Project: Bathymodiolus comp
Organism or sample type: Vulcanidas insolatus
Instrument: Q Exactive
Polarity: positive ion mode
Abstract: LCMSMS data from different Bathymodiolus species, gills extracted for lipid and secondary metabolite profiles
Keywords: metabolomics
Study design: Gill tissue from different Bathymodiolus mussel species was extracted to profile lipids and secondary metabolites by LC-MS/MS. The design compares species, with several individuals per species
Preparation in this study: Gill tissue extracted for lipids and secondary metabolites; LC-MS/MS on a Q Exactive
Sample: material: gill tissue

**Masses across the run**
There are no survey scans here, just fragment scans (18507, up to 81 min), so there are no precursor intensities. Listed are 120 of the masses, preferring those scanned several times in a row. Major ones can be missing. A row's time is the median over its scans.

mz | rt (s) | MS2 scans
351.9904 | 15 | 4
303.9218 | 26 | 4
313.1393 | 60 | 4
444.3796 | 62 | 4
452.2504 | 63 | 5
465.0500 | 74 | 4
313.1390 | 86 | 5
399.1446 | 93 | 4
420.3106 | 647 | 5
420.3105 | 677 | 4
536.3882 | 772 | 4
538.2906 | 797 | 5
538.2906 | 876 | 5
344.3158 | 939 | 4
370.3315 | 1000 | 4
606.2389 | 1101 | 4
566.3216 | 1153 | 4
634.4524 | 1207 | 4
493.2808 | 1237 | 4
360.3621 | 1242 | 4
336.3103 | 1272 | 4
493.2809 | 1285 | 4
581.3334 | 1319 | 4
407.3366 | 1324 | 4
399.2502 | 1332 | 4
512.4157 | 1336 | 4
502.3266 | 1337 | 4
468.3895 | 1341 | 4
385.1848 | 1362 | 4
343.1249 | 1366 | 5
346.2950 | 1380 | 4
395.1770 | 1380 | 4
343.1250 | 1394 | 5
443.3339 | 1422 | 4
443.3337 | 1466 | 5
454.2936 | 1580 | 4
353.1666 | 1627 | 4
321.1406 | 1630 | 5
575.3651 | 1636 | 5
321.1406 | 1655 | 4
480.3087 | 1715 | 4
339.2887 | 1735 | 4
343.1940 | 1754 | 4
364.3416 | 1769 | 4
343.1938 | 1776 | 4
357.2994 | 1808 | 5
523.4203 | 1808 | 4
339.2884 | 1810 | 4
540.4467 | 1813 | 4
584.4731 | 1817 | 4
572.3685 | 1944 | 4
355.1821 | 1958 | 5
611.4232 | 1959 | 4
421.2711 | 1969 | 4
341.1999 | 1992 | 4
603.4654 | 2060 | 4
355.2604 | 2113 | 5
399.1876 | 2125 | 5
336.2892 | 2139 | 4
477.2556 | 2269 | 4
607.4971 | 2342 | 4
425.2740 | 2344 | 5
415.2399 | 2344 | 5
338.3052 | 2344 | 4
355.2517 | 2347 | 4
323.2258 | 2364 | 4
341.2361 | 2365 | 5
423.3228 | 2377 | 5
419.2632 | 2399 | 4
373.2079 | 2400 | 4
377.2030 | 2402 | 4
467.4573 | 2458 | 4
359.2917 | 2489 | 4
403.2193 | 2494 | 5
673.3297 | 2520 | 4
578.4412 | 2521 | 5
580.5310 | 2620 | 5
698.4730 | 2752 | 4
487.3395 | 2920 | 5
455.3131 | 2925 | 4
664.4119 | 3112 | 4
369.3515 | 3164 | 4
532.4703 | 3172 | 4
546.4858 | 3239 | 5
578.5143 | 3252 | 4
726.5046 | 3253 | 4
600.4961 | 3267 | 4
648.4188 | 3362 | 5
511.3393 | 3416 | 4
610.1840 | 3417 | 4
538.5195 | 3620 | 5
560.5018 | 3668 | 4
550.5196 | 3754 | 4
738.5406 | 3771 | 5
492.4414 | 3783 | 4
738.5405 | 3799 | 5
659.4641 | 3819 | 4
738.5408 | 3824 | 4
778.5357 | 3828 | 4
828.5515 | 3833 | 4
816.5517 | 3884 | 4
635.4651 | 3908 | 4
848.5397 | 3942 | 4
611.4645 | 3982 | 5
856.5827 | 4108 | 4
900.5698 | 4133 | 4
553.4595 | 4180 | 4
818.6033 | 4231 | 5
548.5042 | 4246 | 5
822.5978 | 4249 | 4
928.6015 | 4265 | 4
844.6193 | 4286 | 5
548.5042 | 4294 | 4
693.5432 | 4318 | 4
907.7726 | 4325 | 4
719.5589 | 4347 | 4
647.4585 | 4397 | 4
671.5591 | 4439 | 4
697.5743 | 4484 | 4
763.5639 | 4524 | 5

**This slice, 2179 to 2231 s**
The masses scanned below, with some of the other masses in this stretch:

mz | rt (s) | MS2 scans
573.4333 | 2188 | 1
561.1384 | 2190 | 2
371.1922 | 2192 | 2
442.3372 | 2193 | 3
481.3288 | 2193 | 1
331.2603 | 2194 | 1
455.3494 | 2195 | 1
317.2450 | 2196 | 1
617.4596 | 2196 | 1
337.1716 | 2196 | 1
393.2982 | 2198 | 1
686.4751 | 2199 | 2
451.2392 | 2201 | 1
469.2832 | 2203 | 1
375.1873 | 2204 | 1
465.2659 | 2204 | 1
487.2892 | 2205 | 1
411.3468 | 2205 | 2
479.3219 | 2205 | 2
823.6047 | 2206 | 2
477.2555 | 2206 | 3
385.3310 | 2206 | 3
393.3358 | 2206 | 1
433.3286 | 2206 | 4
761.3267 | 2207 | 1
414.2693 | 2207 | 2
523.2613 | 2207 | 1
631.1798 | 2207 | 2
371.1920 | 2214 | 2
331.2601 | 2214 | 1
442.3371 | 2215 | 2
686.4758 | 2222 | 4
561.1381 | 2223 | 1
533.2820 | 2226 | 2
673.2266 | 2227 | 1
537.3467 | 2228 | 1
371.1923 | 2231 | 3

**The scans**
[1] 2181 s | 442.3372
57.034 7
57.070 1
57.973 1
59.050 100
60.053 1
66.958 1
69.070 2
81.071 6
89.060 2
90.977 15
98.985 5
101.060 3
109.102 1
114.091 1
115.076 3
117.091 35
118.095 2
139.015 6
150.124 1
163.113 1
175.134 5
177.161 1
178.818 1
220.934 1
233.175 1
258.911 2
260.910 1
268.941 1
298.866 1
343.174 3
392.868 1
PPG (7), CC(O)COC(C)COC(C)COC(C)COC(C)COC(C)COC(C)CO or a close isomer (C21H44O8, [M+NH4]+). Likely class: Organooxygen compounds.
Chance of each structure for C21H44O8 [M+NH4]+: 0.34 PPG (7), CC(O)COC(C)COC(C)COC(C)COC(C)COC(C)COC(C)CO; 0.06 CC(O)COCC(C)OCC(C)OCC(C)OCC(C)OCC(C)OCC(C)O; 0.60 none of these
Fragment ions: m/z 175.134 C9H19O3+; m/z 117.091 C6H13O2+; m/z 81.071 C6H9+; m/z 59.050 C3H7O+; m/z 57.034 C3H5O+

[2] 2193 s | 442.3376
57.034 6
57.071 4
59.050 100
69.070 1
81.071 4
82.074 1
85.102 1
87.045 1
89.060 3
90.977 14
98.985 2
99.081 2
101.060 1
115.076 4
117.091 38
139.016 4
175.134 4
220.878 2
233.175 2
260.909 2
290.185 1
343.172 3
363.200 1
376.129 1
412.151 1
PPG (7), CC(O)COC(C)COC(C)COC(C)COC(C)COC(C)COC(C)CO or a close isomer (C21H44O8, [M+NH4]+).
Chance of each structure for C21H44O8 [M+NH4]+: 0.34 PPG (7), CC(O)COC(C)COC(C)COC(C)COC(C)COC(C)COC(C)CO; 0.06 CC(O)COCC(C)OCC(C)OCC(C)OCC(C)OCC(C)OCC(C)O; 0.60 none of these
Fragment ions: m/z 175.134 C9H19O3+; m/z 117.091 C6H13O2+; m/z 115.076 C6H11O2+; m/z 81.071 C6H9+; m/z 59.050 C3H7O+; m/z 57.071 C4H9+; m/z 57.034 C3H5O+

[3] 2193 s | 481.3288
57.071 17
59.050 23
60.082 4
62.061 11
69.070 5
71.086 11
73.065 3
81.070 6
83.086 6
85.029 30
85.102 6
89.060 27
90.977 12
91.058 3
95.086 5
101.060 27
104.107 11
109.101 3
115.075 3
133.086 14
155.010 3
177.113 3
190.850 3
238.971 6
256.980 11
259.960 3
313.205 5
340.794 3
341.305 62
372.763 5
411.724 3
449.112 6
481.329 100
Low-mass fragments fit 133.086 C6H13O3+, 115.075 C6H11O2+, 109.101 C8H13+, 104.107 C5H14NO+, 101.060 C5H9O2+, 95.086 C7H11+, 89.060 C4H9O2+, 85.102 C6H13+, 85.029 C4H5O2+, 83.086 C6H11+, 81.070 C6H9+, 71.086 C5H11+, 69.070 C5H9+, 62.061 C2H8NO+, 57.071 C4H9+.

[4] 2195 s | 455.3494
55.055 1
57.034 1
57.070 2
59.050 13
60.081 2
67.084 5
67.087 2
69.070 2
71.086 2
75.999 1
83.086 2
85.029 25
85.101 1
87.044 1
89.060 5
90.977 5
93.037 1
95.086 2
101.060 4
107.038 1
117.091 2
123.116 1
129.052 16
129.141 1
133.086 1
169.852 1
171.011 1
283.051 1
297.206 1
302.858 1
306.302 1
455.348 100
Low-mass fragments fit 117.091 C6H13O2+, 101.060 C5H9O2+, 95.086 C7H11+, 89.060 C4H9O2+, 85.101 C6H13+, 85.029 C4H5O2+, 83.086 C6H11+, 71.086 C5H11+, 69.070 C5H9+, 60.081 C3H10N+, 57.070 C4H9+.

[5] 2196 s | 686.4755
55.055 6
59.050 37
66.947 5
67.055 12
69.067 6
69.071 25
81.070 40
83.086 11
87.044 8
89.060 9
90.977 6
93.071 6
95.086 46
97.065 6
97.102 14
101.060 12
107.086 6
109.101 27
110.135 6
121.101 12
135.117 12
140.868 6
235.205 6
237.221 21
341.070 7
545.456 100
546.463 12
Level 3: PE 32:3 | C37H68NO8P | [M+H]+.
Fragment ions: m/z 135.117 C10H15+; m/z 121.101 C9H13+; m/z 109.101 C8H13+; m/z 107.086 C8H11+; m/z 101.060 C5H9O2+; m/z 97.102 C7H13+; m/z 97.065 C6H9O+; m/z 95.086 C7H11+; m/z 93.071 C7H9+; m/z 87.044 C4H7O2+; m/z 83.086 C6H11+; m/z 81.070 C6H9+; m/z 69.071 C5H9+; m/z 67.055 C5H7+; m/z 59.050 C3H7O+; m/z 55.055 C4H7+

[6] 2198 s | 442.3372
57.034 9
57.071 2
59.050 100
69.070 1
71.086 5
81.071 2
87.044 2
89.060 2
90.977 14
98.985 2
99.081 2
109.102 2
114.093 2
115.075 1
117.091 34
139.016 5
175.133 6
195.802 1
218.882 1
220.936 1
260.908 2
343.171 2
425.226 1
PPG (7), CC(O)COC(C)COC(C)COC(C)COC(C)COC(C)COC(C)CO or a close isomer (C21H44O8, [M+NH4]+). Likely class: Organooxygen compounds.
Chance of each structure for C21H44O8 [M+NH4]+: 0.34 PPG (7), CC(O)COC(C)COC(C)COC(C)COC(C)COC(C)COC(C)CO; 0.06 CC(O)COCC(C)OCC(C)OCC(C)OCC(C)OCC(C)OCC(C)O; 0.60 none of these
Fragment ions: m/z 175.133 C9H19O3+; m/z 117.091 C6H13O2+; m/z 71.086 C5H11+; m/z 59.050 C3H7O+; m/z 57.034 C3H5O+

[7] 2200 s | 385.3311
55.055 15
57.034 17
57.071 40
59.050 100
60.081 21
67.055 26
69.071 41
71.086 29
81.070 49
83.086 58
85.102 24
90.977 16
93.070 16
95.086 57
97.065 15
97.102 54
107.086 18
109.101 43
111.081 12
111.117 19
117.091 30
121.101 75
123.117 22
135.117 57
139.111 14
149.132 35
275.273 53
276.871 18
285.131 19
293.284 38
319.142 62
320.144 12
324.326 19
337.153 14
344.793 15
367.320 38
[M+H]+ of MG 20:1, C23H44O4.
Fragment ions: m/z 149.132 C11H17+; m/z 139.111 C9H15O+; m/z 135.117 C10H15+; m/z 123.117 C9H15+; m/z 121.101 C9H13+; m/z 117.091 C6H13O2+; m/z 111.117 C8H15+; m/z 111.081 C7H11O+; m/z 109.101 C8H13+; m/z 107.086 C8H11+; m/z 97.102 C7H13+; m/z 97.065 C6H9O+; m/z 95.086 C7H11+; m/z 93.070 C7H9+; m/z 85.102 C6H13+; m/z 83.086 C6H11+; m/z 81.070 C6H9+; m/z 71.086 C5H11+; m/z 69.071 C5H9+; m/z 67.055 C5H7+; m/z 59.050 C3H7O+; m/z 57.071 C4H9+; m/z 57.034 C3H5O+; m/z 55.055 C4H7+

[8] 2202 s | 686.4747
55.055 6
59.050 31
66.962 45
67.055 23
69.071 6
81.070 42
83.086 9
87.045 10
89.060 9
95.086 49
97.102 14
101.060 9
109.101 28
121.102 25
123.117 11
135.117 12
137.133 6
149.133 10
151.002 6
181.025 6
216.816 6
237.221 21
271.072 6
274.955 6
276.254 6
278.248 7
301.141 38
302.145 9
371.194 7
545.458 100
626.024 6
Fragments are those of a phosphatidylethanolamine. Mass fits PE 32:3, C37H68NO8P, as [M+H]+.
Fragment ions: m/z 545.458 C35H61O4+; m/z 301.141 C11H26O7P+; m/z 278.248 C18H32NO+; m/z 276.254 C15H34NO3+; m/z 149.133 C11H17+; m/z 137.133 C10H17+; m/z 135.117 C10H15+; m/z 123.117 C9H15+; m/z 121.102 C9H13+; m/z 109.101 C8H13+; m/z 101.060 C5H9O2+; m/z 97.102 C7H13+; m/z 95.086 C7H11+; m/z 87.045 C4H7O2+; m/z 83.086 C6H11+; m/z 81.070 C6H9+; m/z 69.071 C5H9+; m/z 67.055 C5H7+; m/z 59.050 C3H7O+; m/z 55.055 C4H7+

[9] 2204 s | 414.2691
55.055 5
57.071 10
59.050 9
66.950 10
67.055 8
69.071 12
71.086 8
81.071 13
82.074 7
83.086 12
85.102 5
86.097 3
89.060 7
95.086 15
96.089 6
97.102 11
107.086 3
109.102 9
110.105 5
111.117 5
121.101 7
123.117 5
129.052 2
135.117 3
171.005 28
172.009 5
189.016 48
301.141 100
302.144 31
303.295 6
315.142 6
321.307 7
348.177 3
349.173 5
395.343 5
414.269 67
[M+Na]+ of C24H38O4; probably Dioctyl Phthalate, CCCCCCCCOC(=O)c1ccccc1C(=O)OCCCCCCCC or a near isomer. The selected precursor is its M+1 isotope peak.

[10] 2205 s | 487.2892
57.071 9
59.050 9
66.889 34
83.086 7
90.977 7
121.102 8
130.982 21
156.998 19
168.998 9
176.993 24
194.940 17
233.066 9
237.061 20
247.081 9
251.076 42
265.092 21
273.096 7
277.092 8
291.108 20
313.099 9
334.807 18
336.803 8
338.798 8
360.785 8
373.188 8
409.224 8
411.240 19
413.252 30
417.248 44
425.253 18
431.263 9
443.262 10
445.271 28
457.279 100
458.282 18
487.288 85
Losses from the precursor: CH2O to 457.279. Low-mass fragments fit 121.102 C9H13+, 83.086 C6H11+, 59.050 C3H7O+.

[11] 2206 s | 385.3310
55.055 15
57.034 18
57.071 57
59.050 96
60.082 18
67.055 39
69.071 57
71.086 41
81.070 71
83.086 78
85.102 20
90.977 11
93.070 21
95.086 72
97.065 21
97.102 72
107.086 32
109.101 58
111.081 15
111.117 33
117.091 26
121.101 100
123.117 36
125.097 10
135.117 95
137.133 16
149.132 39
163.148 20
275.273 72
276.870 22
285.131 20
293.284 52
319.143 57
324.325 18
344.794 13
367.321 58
[M+H]+ of MG 20:1, C23H44O4.
Fragment ions: m/z 367.321 C23H43O3+; m/z 163.148 C12H19+; m/z 149.132 C11H17+; m/z 137.133 C10H17+; m/z 135.117 C10H15+; m/z 125.097 C8H13O+; m/z 123.117 C9H15+; m/z 121.101 C9H13+; m/z 117.091 C6H13O2+; m/z 111.117 C8H15+; m/z 111.081 C7H11O+; m/z 109.101 C8H13+; m/z 107.086 C8H11+; m/z 97.102 C7H13+; m/z 97.065 C6H9O+; m/z 95.086 C7H11+; m/z 93.070 C7H9+; m/z 85.102 C6H13+; m/z 83.086 C6H11+; m/z 81.070 C6H9+; m/z 71.086 C5H11+; m/z 69.071 C5H9+; m/z 67.055 C5H7+; m/z 59.050 C3H7O+; m/z 57.071 C4H9+; m/z 57.034 C3H5O+; m/z 55.055 C4H7+

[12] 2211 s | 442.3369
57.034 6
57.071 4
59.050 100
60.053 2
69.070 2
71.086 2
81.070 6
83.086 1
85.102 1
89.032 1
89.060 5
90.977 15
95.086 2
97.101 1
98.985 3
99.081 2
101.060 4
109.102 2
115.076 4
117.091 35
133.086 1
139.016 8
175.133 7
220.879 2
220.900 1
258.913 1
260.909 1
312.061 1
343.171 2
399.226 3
PPG (7), CC(O)COC(C)COC(C)COC(C)COC(C)COC(C)COC(C)CO or a close isomer (C21H44O8, [M+NH4]+).
Chance of each structure for C21H44O8 [M+NH4]+: 0.34 PPG (7), CC(O)COC(C)COC(C)COC(C)COC(C)COC(C)COC(C)CO; 0.06 CC(O)COCC(C)OCC(C)OCC(C)OCC(C)OCC(C)OCC(C)O; 0.60 none of these
Fragment ions: m/z 175.133 C9H19O3+; m/z 117.091 C6H13O2+; m/z 115.076 C6H11O2+; m/z 89.060 C4H9O2+; m/z 81.070 C6H9+; m/z 59.050 C3H7O+; m/z 57.071 C4H9+; m/z 57.034 C3H5O+

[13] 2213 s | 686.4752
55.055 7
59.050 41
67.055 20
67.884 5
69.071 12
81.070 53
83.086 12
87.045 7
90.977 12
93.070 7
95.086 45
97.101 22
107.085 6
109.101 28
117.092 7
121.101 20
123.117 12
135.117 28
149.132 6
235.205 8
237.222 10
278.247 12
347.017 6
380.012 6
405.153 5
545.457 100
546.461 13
Lipid: PE 32:3 (C37H68NO8P, [M+H]+).
Fragment ions: m/z 545.457 C35H61O4+; m/z 237.222 C16H29O+; m/z 235.205 C16H27O+; m/z 135.117 C10H15+; m/z 123.117 C9H15+; m/z 121.101 C9H13+; m/z 117.092 C6H13O2+; m/z 109.101 C8H13+; m/z 107.085 C8H11+; m/z 97.101 C7H13+; m/z 95.086 C7H11+; m/z 93.070 C7H9+; m/z 87.045 C4H7O2+; m/z 83.086 C6H11+; m/z 81.070 C6H9+; m/z 69.071 C5H9+; m/z 67.055 C5H7+; m/z 59.050 C3H7O+; m/z 55.055 C4H7+

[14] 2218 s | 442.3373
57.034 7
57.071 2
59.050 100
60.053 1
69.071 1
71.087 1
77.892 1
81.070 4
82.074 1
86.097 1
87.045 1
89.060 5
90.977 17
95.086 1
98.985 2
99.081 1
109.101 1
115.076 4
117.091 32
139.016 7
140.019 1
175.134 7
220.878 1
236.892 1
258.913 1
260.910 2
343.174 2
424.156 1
PPG (7), CC(O)COC(C)COC(C)COC(C)COC(C)COC(C)COC(C)CO or a close isomer (C21H44O8, [M+NH4]+).
Chance of each structure for C21H44O8 [M+NH4]+: 0.34 PPG (7), CC(O)COC(C)COC(C)COC(C)COC(C)COC(C)COC(C)CO; 0.06 CC(O)COCC(C)OCC(C)OCC(C)OCC(C)OCC(C)OCC(C)O; 0.60 none of these
Fragment ions: m/z 175.134 C9H19O3+; m/z 117.091 C6H13O2+; m/z 89.060 C4H9O2+; m/z 81.070 C6H9+; m/z 59.050 C3H7O+; m/z 57.034 C3H5O+

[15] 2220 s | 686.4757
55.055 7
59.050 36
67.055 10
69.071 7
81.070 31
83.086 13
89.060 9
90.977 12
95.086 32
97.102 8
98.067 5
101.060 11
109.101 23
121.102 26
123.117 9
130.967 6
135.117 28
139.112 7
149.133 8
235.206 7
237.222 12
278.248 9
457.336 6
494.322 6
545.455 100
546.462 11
PE 32:3, C37H68NO8P, [M+H]+; phosphatidylethanolamine by its class-specific fragments.
Fragment ions: m/z 237.222 C16H29O+; m/z 235.206 C16H27O+; m/z 149.133 C11H17+; m/z 139.112 C9H15O+; m/z 135.117 C10H15+; m/z 123.117 C9H15+; m/z 121.102 C9H13+; m/z 109.101 C8H13+; m/z 101.060 C5H9O2+; m/z 97.102 C7H13+; m/z 95.086 C7H11+; m/z 83.086 C6H11+; m/z 81.070 C6H9+; m/z 69.071 C5H9+; m/z 67.055 C5H7+; m/z 59.050 C3H7O+; m/z 55.055 C4H7+

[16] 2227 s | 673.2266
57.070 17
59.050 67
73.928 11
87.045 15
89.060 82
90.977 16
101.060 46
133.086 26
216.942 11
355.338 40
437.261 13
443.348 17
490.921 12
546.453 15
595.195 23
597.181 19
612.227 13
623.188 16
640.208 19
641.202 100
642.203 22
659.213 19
Losses from the precursor: CH4O to 641.202. Low-mass fragments fit 133.086 C6H13O3+, 101.060 C5H9O2+, 89.060 C4H9O2+, 87.045 C4H7O2+, 57.070 C4H9+.

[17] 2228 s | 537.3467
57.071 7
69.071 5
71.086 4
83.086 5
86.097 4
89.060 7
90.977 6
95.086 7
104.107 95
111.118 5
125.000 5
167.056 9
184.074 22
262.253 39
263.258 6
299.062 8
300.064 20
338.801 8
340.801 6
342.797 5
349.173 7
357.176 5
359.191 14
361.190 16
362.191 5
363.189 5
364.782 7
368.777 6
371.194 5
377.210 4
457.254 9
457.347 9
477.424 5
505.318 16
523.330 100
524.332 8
Low-mass fragments fit 104.107 C5H14NO+, 95.086 C7H11+, 89.060 C4H9O2+.

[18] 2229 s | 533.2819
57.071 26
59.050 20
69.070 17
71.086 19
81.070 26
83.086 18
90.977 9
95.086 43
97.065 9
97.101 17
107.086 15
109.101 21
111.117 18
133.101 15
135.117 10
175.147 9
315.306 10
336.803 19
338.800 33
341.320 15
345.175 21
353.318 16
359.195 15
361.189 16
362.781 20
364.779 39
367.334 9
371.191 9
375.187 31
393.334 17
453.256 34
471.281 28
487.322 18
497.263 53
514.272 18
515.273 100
Formula candidates: C23H41N4O10+, score 0.36. Losses from the precursor: H2O to 515.273, 2 H2O to 497.263. Low-mass fragments fit 135.117 C10H15+, 111.117 C8H15+, 109.101 C8H13+, 107.086 C8H11+, 97.101 C7H13+, 97.065 C6H9O+, 95.086 C7H11+, 83.086 C6H11+, 81.070 C6H9+, 71.086 C5H11+, 69.070 C5H9+, 59.050 C3H7O+, 57.071 C4H9+.

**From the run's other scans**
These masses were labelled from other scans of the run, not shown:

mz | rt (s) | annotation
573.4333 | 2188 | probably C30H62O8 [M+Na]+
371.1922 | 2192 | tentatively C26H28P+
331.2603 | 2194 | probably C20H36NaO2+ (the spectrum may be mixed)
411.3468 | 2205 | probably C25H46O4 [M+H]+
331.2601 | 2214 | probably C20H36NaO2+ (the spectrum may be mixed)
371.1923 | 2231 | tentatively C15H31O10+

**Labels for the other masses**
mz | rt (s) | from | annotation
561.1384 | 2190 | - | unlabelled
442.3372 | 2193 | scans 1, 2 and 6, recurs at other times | PPG (7) or an isomer, C21H44O8 [M+NH4]+, usually a lab contaminant (perhaps background, or a peak's tail)
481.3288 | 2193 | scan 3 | unlabelled
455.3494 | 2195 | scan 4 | unlabelled
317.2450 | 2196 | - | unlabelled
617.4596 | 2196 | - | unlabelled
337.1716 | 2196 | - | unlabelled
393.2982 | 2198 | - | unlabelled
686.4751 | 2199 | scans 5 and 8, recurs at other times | PE 32:3, C37H68NO8P [M+H]+ (perhaps background, or a peak's tail)
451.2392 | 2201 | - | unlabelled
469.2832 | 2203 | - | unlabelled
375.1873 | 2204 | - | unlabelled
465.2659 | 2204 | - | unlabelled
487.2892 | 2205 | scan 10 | unlabelled
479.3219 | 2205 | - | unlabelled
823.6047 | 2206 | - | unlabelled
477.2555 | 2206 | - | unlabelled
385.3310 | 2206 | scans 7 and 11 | MG 20:1, C23H44O4 [M+H]+
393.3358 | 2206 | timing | probably [M+H-H2O]+ of the molecule that gives 411.3468 (C25H46O4)
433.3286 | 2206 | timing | probably [M+Na]+ of the molecule that gives 411.3468 (C25H46O4)
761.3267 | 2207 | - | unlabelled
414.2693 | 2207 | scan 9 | perhaps an isotope peak of C24H38NaO4+
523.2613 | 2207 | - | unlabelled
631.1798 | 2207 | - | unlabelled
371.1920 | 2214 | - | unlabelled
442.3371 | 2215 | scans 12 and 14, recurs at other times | PPG (7) or an isomer, C21H44O8 [M+NH4]+, usually a lab contaminant (perhaps background, or a peak's tail)
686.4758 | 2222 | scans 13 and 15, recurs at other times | PE 32:3, C37H68NO8P [M+H]+ (perhaps background, or a peak's tail)
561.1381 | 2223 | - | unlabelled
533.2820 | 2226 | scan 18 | unlabelled
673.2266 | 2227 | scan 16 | unlabelled
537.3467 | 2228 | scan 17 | unlabelled

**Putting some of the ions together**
- At 2205 s, 3 masses probably come from one molecule, C25H46O4: 411.3468 [M+H]+, 433.3286 [M+Na]+ and 393.3358 [M+H-H2O]+.